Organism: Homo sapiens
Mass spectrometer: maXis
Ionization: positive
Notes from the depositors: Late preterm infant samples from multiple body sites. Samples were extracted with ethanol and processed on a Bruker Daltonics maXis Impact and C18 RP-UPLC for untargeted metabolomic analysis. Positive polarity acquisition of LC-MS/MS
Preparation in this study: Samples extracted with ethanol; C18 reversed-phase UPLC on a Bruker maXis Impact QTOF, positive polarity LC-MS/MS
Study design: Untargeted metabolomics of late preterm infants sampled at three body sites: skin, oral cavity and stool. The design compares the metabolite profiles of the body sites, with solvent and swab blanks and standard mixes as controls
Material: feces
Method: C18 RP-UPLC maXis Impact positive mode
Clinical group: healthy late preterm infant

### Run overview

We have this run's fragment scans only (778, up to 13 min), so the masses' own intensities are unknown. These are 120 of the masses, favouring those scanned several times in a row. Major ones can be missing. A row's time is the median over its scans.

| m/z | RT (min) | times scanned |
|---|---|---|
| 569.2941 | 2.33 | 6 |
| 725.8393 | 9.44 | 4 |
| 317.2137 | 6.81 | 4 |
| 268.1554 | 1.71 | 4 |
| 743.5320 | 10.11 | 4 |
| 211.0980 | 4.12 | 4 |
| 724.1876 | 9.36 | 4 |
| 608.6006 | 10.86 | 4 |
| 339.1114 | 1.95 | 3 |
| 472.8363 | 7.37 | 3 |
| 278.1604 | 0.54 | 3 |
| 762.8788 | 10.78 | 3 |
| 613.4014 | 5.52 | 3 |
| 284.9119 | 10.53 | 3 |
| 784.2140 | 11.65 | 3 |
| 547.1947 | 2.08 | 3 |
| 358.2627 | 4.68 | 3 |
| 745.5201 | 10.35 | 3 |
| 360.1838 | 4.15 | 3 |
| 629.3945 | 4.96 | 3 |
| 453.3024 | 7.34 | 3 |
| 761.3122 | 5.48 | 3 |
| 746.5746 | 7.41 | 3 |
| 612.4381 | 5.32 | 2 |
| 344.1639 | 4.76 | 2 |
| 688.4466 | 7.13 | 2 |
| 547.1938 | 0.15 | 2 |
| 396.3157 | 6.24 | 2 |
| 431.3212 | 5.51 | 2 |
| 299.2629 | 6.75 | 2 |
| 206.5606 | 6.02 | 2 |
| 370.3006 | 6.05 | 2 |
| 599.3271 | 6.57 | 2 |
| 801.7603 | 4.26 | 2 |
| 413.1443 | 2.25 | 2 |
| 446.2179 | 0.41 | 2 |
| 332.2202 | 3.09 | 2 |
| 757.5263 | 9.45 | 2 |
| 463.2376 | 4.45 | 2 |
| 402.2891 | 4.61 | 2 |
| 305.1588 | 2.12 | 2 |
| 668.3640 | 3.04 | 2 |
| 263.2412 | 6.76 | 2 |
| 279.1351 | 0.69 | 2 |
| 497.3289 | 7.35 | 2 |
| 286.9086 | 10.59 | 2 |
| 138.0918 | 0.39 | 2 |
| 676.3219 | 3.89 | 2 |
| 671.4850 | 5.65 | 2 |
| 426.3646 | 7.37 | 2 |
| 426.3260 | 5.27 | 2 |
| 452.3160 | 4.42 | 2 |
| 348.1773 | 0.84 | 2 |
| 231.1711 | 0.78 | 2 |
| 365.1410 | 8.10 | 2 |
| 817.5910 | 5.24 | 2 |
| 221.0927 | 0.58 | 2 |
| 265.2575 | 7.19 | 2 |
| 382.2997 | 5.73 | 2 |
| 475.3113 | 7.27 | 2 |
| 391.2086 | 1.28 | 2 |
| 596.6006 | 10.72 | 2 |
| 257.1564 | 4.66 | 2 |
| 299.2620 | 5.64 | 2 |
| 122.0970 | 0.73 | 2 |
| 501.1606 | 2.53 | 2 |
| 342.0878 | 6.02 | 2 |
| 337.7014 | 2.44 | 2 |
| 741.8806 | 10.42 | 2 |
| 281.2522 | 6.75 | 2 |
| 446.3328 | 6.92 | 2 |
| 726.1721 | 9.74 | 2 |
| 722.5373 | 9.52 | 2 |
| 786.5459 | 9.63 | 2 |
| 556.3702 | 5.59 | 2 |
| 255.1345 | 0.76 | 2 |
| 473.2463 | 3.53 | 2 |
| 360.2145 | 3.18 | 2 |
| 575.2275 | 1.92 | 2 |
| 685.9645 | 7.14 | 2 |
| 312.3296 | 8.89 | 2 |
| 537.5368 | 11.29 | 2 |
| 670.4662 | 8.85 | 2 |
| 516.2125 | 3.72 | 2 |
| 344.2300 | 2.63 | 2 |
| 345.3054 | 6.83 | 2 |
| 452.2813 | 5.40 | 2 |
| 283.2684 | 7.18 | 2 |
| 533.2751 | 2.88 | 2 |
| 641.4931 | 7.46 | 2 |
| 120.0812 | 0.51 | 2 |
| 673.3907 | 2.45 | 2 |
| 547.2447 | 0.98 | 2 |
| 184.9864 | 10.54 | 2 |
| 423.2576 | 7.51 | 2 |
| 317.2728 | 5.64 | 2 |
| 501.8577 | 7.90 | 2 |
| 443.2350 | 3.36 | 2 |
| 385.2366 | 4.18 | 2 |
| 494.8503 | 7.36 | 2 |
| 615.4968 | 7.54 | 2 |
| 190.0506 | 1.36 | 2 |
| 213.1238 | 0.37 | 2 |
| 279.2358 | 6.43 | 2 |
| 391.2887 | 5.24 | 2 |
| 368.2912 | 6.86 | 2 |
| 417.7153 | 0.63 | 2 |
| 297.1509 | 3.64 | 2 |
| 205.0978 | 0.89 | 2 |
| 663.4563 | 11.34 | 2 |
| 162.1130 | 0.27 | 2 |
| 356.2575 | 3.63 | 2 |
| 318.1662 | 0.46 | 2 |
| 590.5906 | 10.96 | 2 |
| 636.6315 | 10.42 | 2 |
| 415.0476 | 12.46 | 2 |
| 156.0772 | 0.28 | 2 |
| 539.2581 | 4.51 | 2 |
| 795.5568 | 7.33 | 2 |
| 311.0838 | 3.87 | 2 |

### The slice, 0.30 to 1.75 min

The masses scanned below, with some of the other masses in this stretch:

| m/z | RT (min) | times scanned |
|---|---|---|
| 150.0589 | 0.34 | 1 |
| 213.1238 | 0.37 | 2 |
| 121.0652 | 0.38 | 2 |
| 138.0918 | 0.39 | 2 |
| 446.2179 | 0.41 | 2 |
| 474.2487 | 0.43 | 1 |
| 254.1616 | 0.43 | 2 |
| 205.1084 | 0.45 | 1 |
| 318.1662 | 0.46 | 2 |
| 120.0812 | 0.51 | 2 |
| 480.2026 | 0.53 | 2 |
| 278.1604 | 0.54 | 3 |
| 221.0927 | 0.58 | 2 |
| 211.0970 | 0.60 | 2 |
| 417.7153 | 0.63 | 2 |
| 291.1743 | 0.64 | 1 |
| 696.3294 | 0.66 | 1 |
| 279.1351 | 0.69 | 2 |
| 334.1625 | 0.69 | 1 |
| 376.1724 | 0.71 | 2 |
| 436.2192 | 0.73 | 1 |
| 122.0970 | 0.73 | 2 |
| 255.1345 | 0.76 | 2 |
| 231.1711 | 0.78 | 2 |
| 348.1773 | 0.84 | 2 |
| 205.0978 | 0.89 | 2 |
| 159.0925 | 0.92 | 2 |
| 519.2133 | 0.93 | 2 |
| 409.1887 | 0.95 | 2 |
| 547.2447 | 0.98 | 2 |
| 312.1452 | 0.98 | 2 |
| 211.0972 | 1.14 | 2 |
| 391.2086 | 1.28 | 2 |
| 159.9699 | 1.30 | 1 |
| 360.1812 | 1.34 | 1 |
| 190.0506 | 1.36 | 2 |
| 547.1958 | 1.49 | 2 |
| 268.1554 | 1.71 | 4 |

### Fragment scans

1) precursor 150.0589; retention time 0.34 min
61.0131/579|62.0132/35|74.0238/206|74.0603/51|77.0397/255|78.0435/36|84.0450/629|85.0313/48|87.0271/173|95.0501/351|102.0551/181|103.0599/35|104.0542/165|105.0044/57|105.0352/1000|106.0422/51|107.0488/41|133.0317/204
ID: Composition C5H12NO2S+; not identified further. Some main peaks are unassigned, so the spectrum may be mixed.

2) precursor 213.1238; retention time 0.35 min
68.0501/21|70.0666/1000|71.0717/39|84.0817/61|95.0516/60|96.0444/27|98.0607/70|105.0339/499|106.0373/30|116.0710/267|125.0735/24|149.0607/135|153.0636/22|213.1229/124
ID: Likely Pro-Pro, O=C(O)C1CCCN1C(=O)C1CCCN1 or a close isomer (C10H16N2O3, [M+H]+). Estimated probability 0.70.
Peaks: 70.0666 C4H8N+ (C6H9NO3 lost) | 84.0817 C5H10N+ (C5H7NO3 lost) | 98.0607 C5H8NO+ (C5H9NO2 lost) | 105.0339 C7H5O+ | 116.0710 C5H10NO2+ (C5H7NO lost) | 149.0607 C9H9O2+ | 213.1229 precursor

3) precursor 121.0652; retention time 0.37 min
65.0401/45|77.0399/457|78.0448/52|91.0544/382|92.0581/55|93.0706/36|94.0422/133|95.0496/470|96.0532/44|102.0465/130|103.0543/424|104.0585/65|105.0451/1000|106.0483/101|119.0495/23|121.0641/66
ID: Composition C8H9O+; not identified further. Estimated probability 1.00.
Peaks: 65.0401 C5H5+ (C3H4O lost) | 77.0399 C6H5+ (C2H4O lost) | 91.0544 C7H7+ (CH2O lost) | 95.0496 C6H7O+ (C2H2 lost) | 103.0543 C8H7+ (H2O lost) | 121.0641 precursor

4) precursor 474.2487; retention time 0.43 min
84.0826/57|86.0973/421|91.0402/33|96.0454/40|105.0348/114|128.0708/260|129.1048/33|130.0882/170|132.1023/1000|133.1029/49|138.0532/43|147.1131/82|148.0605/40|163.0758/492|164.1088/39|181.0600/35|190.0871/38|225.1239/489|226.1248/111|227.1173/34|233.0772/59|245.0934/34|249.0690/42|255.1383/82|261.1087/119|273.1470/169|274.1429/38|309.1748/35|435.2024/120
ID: Small ions: 147.1131 C6H15N2O2+, 130.0882 C6H12NO2+, 86.0973 C5H12N+, 84.0826 C5H10N+. Commonly read as 86.0973 (leucine or isoleucine immonium), though other structures fit.

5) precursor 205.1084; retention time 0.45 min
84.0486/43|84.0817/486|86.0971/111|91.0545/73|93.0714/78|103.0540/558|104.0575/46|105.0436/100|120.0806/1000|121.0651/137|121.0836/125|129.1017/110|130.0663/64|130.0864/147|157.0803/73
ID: Tentative formulas, best first: C10H13N4O+, score 0.28. Small ions: 130.0663 C9H8N+, 86.0971 C5H12N+, 84.0817 C5H10N+. Commonly read as 84.0817 (lysine or pipecolate immonium), though other structures fit.

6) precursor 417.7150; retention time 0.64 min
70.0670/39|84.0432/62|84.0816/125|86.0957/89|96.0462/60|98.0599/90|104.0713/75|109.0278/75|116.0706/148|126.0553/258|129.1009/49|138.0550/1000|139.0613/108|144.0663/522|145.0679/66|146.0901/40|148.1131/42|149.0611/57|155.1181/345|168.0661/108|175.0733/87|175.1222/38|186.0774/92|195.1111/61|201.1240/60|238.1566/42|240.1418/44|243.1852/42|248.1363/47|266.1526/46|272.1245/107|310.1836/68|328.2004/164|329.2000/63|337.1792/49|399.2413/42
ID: Small ions: 144.0663 C6H10NO3+, 116.0706 C5H10NO2+, 104.0713 C4H10NO2+, 96.0462 C5H6NO+, 86.0957 C5H12N+, 84.0816 C5H10N+.

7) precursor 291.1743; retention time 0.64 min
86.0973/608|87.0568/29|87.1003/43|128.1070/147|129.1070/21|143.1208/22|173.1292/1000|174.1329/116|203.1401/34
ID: Tentative formulas, best first: C13H27N2O3S+, score 0.71. Top candidate: [M+H]+ of C13H26N2O3S. If C13H27N2O3S+: fragments: 173.1292 C8H17N2O2+, 128.1070 C7H14NO+, 86.0973 C5H12N+.

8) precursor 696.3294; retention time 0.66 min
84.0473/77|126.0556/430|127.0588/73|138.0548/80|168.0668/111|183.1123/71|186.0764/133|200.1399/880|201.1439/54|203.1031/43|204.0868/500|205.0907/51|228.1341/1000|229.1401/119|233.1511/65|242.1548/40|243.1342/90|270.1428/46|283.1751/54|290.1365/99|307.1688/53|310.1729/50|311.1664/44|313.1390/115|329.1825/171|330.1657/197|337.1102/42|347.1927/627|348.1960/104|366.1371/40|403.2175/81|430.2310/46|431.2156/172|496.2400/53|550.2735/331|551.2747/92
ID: Ion C28H50N5O15+, likely [M+H]+ of C28H49N5O15; structure open. Estimated probability 0.79.
Candidates for C28H49N5O15 [M+H]+, with the chance of each: CC(=O)NC1C(NC(=O)CC(N)C(=O)NC(CC(C)C)C(=O)NC(C(=O)O)C(C)OC2OC(C)C(O)C(O)C2O)OC(CO)C(O)C1O (in silico) 12% | other 88%
Peaks: 126.0556 C6H8NO2+ | 138.0548 C7H8NO2+ | 168.0668 C8H10NO3+ | 186.0764 C8H12NO4+ | 200.1399 C9H18N3O2+ | 203.1031 C8H15N2O4+ | 228.1341 C10H18N3O3+ | 233.1511 C10H21N2O4+ | 242.1548 C16H20NO+ | 270.1428 C7H20N5O6+ | 290.1365 C11H20N3O6+ | 310.1729 C10H24N5O6+ | 311.1664 C20H23O3+ | 347.1927 C14H27N4O6+ | 403.2175 C16H35O11+

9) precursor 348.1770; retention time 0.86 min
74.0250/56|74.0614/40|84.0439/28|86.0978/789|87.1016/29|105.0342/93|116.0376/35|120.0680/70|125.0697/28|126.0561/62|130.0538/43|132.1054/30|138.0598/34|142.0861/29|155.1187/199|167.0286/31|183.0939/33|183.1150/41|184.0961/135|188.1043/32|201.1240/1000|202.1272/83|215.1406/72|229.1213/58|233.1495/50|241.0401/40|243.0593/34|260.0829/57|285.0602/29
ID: Ion C14H26N3O7+, likely [M+H]+ of C14H25N3O7; structure open. Estimated probability 0.97.
Candidates for C14H25N3O7 [M+H]+, with the chance of each: Asp-Leu-Thr, CC(C)CC(NC(=O)C(N)CC(=O)O)C(=O)NC(C(=O)O)C(C)O 19% | Asp-Ile-Thr, CCC(C)C(NC(=O)C(N)CC(=O)O)C(=O)NC(C(=O)O)C(C)O 13% | other 68%
Peaks: 74.0250 C2H4NO2+ | 86.0978 C5H12N+ | 105.0342 C7H5O+ | 126.0561 C6H8NO2+ | 155.1187 C8H15N2O+ (C6H11NO6 lost) | 183.1150 C9H15N2O2+ (C5H11NO5 lost) | 201.1240 C9H17N2O3+ (C5H9NO4 lost) | 215.1406 C10H19N2O3+ (C4H7NO4 lost) | 229.1213 C10H17N2O4+ (C4H9NO3 lost) | 233.1495 C10H21N2O4+ (C4H5NO3 lost)

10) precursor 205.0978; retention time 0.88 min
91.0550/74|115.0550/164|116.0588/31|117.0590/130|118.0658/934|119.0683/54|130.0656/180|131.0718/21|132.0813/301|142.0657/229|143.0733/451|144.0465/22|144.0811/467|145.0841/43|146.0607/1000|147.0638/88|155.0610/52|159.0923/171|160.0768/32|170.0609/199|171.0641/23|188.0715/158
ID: Tryptophan, C11H12N2O2, [M+H]+, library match (level 2). SMILES NC(Cc1c[nH]c2ccccc12)C(=O)O Stereochemistry is not determined.
Peaks: 91.0550 C7H7+ (C4H6N2O2 lost) | 115.0550 C9H7+ (C2H6N2O2 lost) | 118.0658 C8H8N+ (piece *c1c[nH]c2ccccc12) | 130.0656 C9H8N+ indolylmethyl (quinolinium) | 132.0813 C9H10N+ (piece *Cc1c[nH]c2ccccc12) | 142.0657 C10H8N+ (CH5NO2 lost) | 144.0811 C10H10N+ (CH3NO2 lost) | 146.0607 C9H8NO+ (C2H5NO lost) | 159.0923 C10H11N2+ tryptophan immonium | 170.0609 C11H8NO+ (H2O + NH3 lost) | 188.0715 C11H10NO2+ (NH3 lost)

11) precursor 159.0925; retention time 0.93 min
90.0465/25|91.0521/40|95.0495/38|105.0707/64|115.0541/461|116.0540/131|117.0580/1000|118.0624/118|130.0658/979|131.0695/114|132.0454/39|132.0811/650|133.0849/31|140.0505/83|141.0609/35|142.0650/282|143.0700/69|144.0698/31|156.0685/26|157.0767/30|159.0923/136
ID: Ion C10H11N2+, likely [M+H]+ of C10H10N2; structure open. Estimated probability 0.94.
Candidates for C10H10N2 [M+H]+, with the chance of each: 1,2,3,4-tetrahydropyrrolo[2,3-b]indole, c1ccc2c3c([nH]c2c1)NCC3 39% | 3-(aziridin-2-yl)-1H-indole, c1ccc2c(C3CN3)c[nH]c2c1 10% | 2-(1H-indol-3-yl)ethanimine, N=CCc1c[nH]c2ccccc12 6% | other 45%
Peaks: 105.0707 C8H9+ (C2H2N2 lost) | 115.0541 C9H7+ (CH4N2 lost) | 130.0658 C9H8N+ (CH3N lost) | 132.0811 C9H10N+ (HCN lost) | 142.0650 C10H8N+ (NH3 lost) | 159.0923 precursor

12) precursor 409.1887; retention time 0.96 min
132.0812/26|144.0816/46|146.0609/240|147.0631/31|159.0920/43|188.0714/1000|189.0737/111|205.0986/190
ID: Elutes with scan 10, and the two masses fit one molecule, C11H12N2O2, as [M+H]+ there and [2M+H]+ here. So this ion is probably C22H25N4O4+.
Peaks: 144.0816 C10H10N+ | 146.0609 C9H8NO+ | 159.0920 C10H11N2+ | 188.0714 C11H10NO2+ | 205.0986 C11H13N2O2+

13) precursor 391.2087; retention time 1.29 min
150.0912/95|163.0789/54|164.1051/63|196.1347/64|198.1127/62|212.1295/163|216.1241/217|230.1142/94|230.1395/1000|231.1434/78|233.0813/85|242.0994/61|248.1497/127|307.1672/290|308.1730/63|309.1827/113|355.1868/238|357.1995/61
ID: Ion C17H31N2O8+, likely [M+H]+ of C17H30N2O8; structure open. Estimated probability 0.93. Class: Carboxylic acids and derivatives.
Candidates for C17H30N2O8 [M+H]+, with the chance of each: CC(C)CC(NCC(=O)C(O)C(O)C(O)CO)C(=O)N1CCCC1C(=O)O (in silico) 12% | CCC(C)C(NCC(=O)C(O)C(O)C(O)CO)C(=O)N1CCCC1C(=O)O (in silico) 4% | other 84%
Peaks: 150.0912 C9H12NO+ | 196.1347 C11H18NO2+ (C6H13NO6 lost) | 198.1127 C10H16NO3+ (C7H15NO5 lost) | 212.1295 C11H18NO3+ (C6H13NO5 lost) | 216.1241 C10H18NO4+ (C7H13NO4 lost) | 230.1395 C11H20NO4+ (C6H11NO4 lost) | 248.1497 C11H22NO5+ (C6H9NO3 lost) | 307.1672 C16H23N2O4+ | 309.1827 C16H25N2O4+ | 355.1868 C17H27N2O6+ (2 H2O lost)

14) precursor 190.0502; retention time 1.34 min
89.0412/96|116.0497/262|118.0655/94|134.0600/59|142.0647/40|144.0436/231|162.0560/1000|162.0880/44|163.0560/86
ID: Neutral formula C10H7NO3 ([M+H]+); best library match Kynurenic acid, SMILES O=C(O)c1cc(=O)c2ccccc2[nH]1. Ambiguous: 1-oxo-1,2-dihydroisoquinoline-3-carboxylic acid (O=C(O)c1cc2ccccc2c(=O)[nH]1) fits too.
Peaks: 116.0497 C8H6N+ (C2H2O3 lost) | 134.0600 C8H8NO+ (C2O2 lost) | 162.0560 C9H8NO2+ (CO lost)

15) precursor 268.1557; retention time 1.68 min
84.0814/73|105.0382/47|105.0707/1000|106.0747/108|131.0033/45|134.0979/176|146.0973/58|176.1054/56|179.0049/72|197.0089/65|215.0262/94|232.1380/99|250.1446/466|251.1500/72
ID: Ion C14H22NO4+, likely [M+H]+ of C14H21NO4; structure open. Estimated probability 0.93.
Candidates for C14H21NO4 [M+H]+, with the chance of each: CC1OC(O)C(NCCc2ccccc2)C(O)C1O (in silico) 11% | 2-methyl-6-(2-phenylethylamino)oxane-3,4,5-triol, CC1OC(NCCc2ccccc2)C(O)C(O)C1O 5% | other 84%
Peaks: 84.0814 C5H10N+ (C9H12O4 lost) | 105.0707 C8H9+ (C6H13NO4 lost) | 134.0979 C9H12N+ (C5H10O4 lost) | 146.0973 C10H12N+ (C4H10O4 lost) | 250.1446 C14H20NO3+ (H2O lost)

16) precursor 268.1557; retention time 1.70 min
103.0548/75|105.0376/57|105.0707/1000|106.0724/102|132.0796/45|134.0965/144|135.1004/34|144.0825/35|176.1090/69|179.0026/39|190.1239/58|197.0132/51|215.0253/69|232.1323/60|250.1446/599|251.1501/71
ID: Ion C14H22NO4+, likely [M+H]+ of C14H21NO4; structure open. Estimated probability 0.93.
Candidates for C14H21NO4 [M+H]+, with the chance of each: CC1OC(O)C(NCCc2ccccc2)C(O)C1O (in silico) 11% | 2-methyl-6-(2-phenylethylamino)oxane-3,4,5-triol, CC1OC(NCCc2ccccc2)C(O)C(O)C1O 5% | other 84%
Peaks: 103.0548 C8H7+ (C6H15NO4 lost) | 105.0707 C8H9+ (C6H13NO4 lost) | 134.0965 C9H12N+ (C5H10O4 lost) | 176.1090 C11H14NO+ (C3H8O3 lost) | 190.1239 C12H16NO+ (C2H6O3 lost) | 250.1446 C14H20NO3+ (H2O lost)

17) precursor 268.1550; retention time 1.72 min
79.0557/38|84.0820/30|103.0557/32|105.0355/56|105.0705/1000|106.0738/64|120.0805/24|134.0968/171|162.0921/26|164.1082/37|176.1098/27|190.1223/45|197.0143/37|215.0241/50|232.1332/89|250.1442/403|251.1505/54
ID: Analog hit: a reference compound | OCC(O)C(O)CNCCc1ccccc1 | [M+H]+ | delta +42.0106 | +C2H2O. Formula C14H21NO4, [M+H]+. Treat the relationship as a lead only.
Peaks: 105.0705 C8H9+ (C6H13NO4 lost) | 134.0968 C9H12N+ (C5H10O4 lost) | 164.1082 C10H14NO+ (C4H8O3 lost) | 190.1223 C12H16NO+ (C2H6O3 lost) | 232.1332 C14H18NO2+ (2 H2O lost) | 250.1442 C14H20NO3+ (H2O lost)

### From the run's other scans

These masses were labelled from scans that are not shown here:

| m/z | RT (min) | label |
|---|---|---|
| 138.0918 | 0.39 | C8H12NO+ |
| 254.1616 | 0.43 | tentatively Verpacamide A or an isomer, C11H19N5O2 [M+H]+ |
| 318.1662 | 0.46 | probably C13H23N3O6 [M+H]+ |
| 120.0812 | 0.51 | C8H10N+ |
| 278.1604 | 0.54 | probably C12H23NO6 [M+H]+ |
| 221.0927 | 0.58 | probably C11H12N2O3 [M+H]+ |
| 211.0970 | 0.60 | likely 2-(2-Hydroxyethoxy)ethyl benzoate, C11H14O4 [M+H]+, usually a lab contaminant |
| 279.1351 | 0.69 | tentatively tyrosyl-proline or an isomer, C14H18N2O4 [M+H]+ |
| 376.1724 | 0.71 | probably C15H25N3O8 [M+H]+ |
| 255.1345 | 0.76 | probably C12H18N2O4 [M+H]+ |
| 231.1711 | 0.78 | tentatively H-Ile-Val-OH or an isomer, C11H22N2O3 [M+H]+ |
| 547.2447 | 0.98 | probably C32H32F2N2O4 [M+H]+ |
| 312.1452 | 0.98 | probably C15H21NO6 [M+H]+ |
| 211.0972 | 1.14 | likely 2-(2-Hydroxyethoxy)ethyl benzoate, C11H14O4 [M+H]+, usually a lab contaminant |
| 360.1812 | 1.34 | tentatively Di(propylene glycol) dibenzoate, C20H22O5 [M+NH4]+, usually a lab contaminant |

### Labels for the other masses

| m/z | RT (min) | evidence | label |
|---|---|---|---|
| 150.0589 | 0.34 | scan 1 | probably C5H12NO2S+ (the spectrum may be mixed) |
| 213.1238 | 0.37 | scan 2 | likely Pro-Pro or an isomer, C10H16N2O3 [M+H]+ |
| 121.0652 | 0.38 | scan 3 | C8H9O+ |
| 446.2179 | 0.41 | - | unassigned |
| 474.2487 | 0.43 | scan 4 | unassigned |
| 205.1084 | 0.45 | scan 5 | unassigned |
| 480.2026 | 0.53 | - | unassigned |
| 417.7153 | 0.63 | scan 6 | unassigned |
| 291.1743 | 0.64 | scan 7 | unassigned |
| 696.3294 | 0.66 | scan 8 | probably C28H49N5O15 [M+H]+ |
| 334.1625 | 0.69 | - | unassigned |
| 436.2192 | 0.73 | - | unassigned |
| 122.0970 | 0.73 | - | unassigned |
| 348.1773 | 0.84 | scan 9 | probably C14H25N3O7 [M+H]+ |
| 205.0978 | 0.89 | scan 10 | putatively Tryptophan, C11H12N2O2 [M+H]+ |
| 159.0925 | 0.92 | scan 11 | probably C10H10N2 [M+H]+ |
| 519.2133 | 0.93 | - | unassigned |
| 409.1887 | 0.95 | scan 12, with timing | probably [2M+H]+ of the molecule that gives 205.0978 (putatively Tryptophan) |
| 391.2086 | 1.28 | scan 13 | probably C17H30N2O8 [M+H]+ |
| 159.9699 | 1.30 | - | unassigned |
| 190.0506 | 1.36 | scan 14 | putatively Kynurenic acid or an isomer, C10H7NO3 [M+H]+ |
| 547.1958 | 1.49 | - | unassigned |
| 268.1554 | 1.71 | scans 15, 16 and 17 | probably C14H21NO4 [M+H]+ |

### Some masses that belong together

- At 0.89 min, 2 masses probably come from one molecule, putatively Tryptophan (C11H12N2O2): 205.0978 [M+H]+ and 409.1887 [2M+H]+.